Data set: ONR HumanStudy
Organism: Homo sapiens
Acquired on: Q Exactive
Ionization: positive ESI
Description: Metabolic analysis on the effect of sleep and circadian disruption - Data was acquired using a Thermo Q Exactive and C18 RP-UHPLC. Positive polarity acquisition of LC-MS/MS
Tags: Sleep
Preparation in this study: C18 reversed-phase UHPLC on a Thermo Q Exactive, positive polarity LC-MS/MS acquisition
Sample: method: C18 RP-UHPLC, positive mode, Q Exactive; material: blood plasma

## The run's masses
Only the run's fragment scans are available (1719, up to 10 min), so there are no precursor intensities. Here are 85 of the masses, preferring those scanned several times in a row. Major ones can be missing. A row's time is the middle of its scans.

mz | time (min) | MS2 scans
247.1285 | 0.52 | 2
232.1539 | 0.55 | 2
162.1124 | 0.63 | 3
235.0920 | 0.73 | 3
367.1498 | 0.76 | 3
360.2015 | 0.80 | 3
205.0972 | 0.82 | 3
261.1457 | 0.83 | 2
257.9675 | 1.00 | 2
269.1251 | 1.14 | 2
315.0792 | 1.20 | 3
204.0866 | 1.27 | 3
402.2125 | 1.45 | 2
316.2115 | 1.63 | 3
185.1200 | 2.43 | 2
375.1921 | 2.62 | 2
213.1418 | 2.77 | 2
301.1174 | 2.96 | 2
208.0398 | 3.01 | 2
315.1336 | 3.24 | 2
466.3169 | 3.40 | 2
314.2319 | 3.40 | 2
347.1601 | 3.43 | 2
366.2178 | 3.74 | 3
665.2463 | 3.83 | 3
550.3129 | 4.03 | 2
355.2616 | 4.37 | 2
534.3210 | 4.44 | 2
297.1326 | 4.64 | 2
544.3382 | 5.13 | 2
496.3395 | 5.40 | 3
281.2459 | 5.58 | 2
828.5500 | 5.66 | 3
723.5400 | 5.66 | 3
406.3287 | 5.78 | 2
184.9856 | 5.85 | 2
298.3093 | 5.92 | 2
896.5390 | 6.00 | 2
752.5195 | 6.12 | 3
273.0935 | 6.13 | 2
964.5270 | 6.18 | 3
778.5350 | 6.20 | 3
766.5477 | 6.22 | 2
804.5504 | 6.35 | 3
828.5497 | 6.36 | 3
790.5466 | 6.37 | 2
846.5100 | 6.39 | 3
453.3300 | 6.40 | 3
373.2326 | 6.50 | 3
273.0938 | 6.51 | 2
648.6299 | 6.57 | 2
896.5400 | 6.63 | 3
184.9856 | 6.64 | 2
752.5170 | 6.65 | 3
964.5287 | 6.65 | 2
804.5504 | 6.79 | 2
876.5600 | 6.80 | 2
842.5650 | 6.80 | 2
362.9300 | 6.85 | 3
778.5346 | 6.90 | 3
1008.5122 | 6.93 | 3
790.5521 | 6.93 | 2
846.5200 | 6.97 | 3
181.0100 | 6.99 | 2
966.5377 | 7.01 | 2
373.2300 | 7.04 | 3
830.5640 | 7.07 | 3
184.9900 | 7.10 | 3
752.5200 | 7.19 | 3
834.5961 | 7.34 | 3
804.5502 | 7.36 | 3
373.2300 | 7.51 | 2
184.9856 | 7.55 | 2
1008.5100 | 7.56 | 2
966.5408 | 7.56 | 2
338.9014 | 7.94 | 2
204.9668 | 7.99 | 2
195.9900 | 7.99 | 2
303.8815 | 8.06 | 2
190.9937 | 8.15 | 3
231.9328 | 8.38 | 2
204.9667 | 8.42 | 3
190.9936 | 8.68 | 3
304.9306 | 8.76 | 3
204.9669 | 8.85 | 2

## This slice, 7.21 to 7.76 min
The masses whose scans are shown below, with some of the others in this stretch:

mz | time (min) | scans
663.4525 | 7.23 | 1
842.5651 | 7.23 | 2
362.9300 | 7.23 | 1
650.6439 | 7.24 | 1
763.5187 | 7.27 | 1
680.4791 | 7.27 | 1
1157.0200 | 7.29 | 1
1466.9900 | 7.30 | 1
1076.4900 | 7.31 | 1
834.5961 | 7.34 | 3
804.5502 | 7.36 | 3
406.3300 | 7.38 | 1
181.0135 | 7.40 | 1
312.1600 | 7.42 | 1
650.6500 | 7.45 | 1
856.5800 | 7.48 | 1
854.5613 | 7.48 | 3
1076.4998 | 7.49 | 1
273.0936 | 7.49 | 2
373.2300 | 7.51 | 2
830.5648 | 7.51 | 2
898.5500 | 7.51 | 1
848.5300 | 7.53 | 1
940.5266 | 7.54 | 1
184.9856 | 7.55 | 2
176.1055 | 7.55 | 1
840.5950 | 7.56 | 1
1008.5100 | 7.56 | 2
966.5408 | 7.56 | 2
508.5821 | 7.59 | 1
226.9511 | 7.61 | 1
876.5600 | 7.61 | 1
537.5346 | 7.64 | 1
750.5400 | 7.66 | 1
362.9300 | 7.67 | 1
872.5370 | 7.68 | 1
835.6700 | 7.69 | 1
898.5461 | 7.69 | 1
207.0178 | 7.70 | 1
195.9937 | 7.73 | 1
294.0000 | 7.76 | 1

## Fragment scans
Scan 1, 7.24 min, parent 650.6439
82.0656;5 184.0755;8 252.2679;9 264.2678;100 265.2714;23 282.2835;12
[M+H]+ of C42H83NO3. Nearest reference: Cer 18:1;O2/24:0; the fit is partial. Double-bond positions are not determined. Class: ceramide.
Assigned peaks:
252.2679: C17H34N+
264.2678: C18H34N+

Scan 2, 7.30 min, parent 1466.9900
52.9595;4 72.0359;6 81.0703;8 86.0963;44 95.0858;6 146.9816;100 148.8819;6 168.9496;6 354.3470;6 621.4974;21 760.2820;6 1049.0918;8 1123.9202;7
Small ions: 95.0858 C7H11+, 86.0963 C5H12N+, 81.0703 C6H9+. Possible markers: 86.0963 (leucine or isoleucine immonium).

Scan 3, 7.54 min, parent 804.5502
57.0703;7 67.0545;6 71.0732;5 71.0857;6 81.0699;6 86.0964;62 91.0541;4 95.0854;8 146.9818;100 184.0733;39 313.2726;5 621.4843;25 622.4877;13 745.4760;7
Ion C44H80NNaO8P+, likely [M+Na]+ of C44H80NO8P; structure open. (p = 0.75). Class: Glycerophospholipids.
Assigned peaks:
57.0703: C4H9+
67.0545: C5H7+
71.0857: C5H11+
81.0699: C6H9+
86.0964: C5H12N+
91.0541: C7H7+
95.0854: C7H11+
146.9818: C2H5NaO4P+
313.2726: C19H37O3+
745.4760: C41H71NaO8P+

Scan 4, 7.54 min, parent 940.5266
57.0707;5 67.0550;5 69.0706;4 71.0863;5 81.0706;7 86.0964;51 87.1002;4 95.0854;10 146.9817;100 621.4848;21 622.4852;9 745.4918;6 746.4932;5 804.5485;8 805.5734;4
Small ions: 95.0854 C7H11+, 86.0964 C5H12N+, 81.0706 C6H9+. Possible markers: 86.0964 (leucine or isoleucine immonium).

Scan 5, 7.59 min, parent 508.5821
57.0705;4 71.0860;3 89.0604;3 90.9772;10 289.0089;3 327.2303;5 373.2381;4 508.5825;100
Best ion formula, uncertain: C35H74N+. This scan alone may not settle the call.

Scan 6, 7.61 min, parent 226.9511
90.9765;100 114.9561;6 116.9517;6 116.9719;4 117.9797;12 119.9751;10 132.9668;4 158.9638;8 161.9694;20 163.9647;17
Likely salt cluster ion. (p = 0.80)

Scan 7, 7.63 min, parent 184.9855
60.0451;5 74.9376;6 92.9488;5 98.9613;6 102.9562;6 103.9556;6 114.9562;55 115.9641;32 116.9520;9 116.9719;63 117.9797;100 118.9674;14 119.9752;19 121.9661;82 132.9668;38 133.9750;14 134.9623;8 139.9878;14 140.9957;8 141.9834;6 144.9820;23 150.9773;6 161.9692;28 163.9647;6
Likely inorganic or metal-containing ion. (p = 0.80)

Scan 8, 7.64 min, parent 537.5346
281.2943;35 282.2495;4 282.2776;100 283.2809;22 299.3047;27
[M+H]+ of C34H68N2O2; a weak lead is N-[2-(hexadecanoylamino)ethyl]hexadecanamide, CCCCCCCCCCCCCCCC(=O)NCCNC(=O)CCCCCCCCCCCCCCC or something close to it. (p = 0.68). Class: Fatty Acyls.
Assigned peaks:
281.2943: C18H37N2+
282.2776: C18H36NO+
299.3047: C18H39N2O+

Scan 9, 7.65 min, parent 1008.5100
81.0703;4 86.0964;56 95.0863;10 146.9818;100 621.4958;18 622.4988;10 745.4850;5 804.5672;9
Small ions: 95.0863 C7H11+, 86.0964 C5H12N+.

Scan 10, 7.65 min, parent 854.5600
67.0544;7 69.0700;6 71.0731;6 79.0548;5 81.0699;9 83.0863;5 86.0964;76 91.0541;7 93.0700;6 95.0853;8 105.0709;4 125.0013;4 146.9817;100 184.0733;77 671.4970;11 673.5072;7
Small ions: 95.0853 C7H11+, 93.0700 C7H9+, 91.0541 C7H7+, 86.0964 C5H12N+, 81.0699 C6H9+, 69.0700 C5H9+, 67.0544 C5H7+.

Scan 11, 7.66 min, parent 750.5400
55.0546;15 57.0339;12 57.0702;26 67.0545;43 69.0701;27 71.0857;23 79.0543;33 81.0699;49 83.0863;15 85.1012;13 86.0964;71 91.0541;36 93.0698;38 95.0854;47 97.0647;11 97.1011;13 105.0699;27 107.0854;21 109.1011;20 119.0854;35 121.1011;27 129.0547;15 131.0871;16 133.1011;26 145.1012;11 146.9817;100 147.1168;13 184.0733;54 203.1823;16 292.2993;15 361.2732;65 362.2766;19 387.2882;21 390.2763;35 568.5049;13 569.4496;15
Composition C43H77NO7P+; not identified further. (p = 0.92). Class: Glycerophospholipids.
Assigned peaks:
55.0546: C4H7+
57.0339: C3H5O+
57.0702: C4H9+
67.0545: C5H7+
69.0701: C5H9+
71.0857: C5H11+
79.0543: C6H7+
81.0699: C6H9+
83.0863: C6H11+
85.1012: C6H13+
86.0964: C5H12N+
91.0541: C7H7+
93.0698: C7H9+
95.0854: C7H11+
97.0647: C6H9O+
97.1011: C7H13+
105.0699: C8H9+
107.0854: C8H11+
109.1011: C8H13+
119.0854: C9H11+
121.1011: C9H13+
129.0547: C6H9O3+
133.1011: C10H13+
145.1012: C11H13+
147.1168: C11H15+
184.0733: C5H15NO4P+
292.2993: C20H38N+
361.2732: C23H37O3+
387.2882: C25H39O3+

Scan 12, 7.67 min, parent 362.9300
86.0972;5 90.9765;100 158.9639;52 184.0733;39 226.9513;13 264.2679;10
Likely salt cluster ion. (p = 0.97)

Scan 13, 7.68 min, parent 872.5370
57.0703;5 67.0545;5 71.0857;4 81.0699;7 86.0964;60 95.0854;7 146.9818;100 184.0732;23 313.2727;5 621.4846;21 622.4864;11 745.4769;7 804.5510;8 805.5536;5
Small ions: 95.0854 C7H11+, 86.0964 C5H12N+, 81.0699 C6H9+, 57.0703 C4H9+.

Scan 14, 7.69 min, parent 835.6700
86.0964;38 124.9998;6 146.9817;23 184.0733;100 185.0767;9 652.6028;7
Best ion formula, uncertain: C47H93N2NaO6P+. (p = 0.83). Class: Sphingolipids. This scan alone may not settle the call.
Assigned peaks:
86.0964: C5H12N+
146.9817: C2H5NaO4P+

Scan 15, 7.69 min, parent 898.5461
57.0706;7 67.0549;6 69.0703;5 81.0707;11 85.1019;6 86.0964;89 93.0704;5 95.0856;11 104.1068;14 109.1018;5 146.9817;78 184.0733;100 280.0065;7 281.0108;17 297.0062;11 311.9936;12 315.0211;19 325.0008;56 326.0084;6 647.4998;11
Small ions: 109.1018 C8H13+, 104.1068 C5H14NO+, 95.0856 C7H11+, 93.0704 C7H9+, 86.0964 C5H12N+, 85.1019 C6H13+, 81.0707 C6H9+, 67.0549 C5H7+, 57.0706 C4H9+.

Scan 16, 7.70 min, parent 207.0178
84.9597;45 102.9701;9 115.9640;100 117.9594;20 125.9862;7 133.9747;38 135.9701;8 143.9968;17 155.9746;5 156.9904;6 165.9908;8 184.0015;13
Likely inorganic or metal-containing ion. This scan alone may not settle the call. (p = 0.78)

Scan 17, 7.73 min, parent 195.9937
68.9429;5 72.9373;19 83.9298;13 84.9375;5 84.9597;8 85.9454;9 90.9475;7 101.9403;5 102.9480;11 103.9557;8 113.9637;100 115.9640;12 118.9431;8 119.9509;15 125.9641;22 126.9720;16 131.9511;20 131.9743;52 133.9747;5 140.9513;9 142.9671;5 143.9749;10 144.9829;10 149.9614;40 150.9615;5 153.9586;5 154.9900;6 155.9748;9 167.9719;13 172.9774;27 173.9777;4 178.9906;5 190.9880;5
Likely inorganic or metal-containing ion. (p = 0.80)

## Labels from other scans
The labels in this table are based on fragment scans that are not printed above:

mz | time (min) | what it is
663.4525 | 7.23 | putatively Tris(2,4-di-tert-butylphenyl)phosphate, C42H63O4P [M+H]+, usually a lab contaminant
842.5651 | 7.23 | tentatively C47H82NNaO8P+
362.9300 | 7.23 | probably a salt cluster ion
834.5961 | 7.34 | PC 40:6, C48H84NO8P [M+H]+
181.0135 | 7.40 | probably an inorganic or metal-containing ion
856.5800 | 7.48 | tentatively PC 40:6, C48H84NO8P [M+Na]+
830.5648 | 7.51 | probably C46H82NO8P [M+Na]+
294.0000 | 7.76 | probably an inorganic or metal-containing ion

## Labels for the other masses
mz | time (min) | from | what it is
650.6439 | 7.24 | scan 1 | tentatively Cer 18:1;O2/24:0 or an isomer, C42H83NO3 [M+H]+
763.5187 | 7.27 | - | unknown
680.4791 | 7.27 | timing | probably [M+NH4]+ of the molecule that gives 663.4525 (putatively Tris(2,4-di-tert-butylphenyl)phosphate), usually a lab contaminant
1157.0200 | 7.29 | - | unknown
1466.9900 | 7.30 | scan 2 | unknown
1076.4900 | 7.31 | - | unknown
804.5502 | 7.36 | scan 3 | probably C44H80NO8P [M+Na]+
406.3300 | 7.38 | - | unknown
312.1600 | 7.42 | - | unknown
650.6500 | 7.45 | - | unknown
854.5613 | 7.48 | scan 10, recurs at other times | unknown (perhaps background, or a peak's tail)
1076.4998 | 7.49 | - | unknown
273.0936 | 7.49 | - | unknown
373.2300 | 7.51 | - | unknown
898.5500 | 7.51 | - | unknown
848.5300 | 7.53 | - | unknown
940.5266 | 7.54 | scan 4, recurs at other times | unknown (perhaps background, or a peak's tail)
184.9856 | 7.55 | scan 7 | probably an inorganic or metal-containing ion
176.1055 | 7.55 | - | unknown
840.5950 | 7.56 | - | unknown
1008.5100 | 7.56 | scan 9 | unknown
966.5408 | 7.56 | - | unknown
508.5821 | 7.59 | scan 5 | tentatively C35H74N+
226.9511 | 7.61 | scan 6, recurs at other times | probably a salt cluster ion (perhaps background, or a peak's tail)
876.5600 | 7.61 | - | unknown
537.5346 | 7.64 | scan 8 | tentatively N-[2-(hexadecanoylamino)ethyl]hexadecanamide or an isomer, C34H68N2O2 [M+H]+, usually a lab contaminant
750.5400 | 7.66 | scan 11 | C43H77NO7P+
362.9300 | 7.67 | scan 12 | probably a salt cluster ion
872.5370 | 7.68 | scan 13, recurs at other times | unknown (perhaps background, or a peak's tail)
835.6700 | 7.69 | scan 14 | tentatively C47H93N2NaO6P+
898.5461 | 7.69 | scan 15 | unknown
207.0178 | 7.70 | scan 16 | probably an inorganic or metal-containing ion
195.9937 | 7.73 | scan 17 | probably an inorganic or metal-containing ion

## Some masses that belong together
- At 7.23 min, 2 masses probably come from one molecule, putatively Tris(2,4-di-tert-butylphenyl)phosphate (C42H63O4P), usually a lab contaminant: 663.4525 [M+H]+ and 680.4791 [M+NH4]+.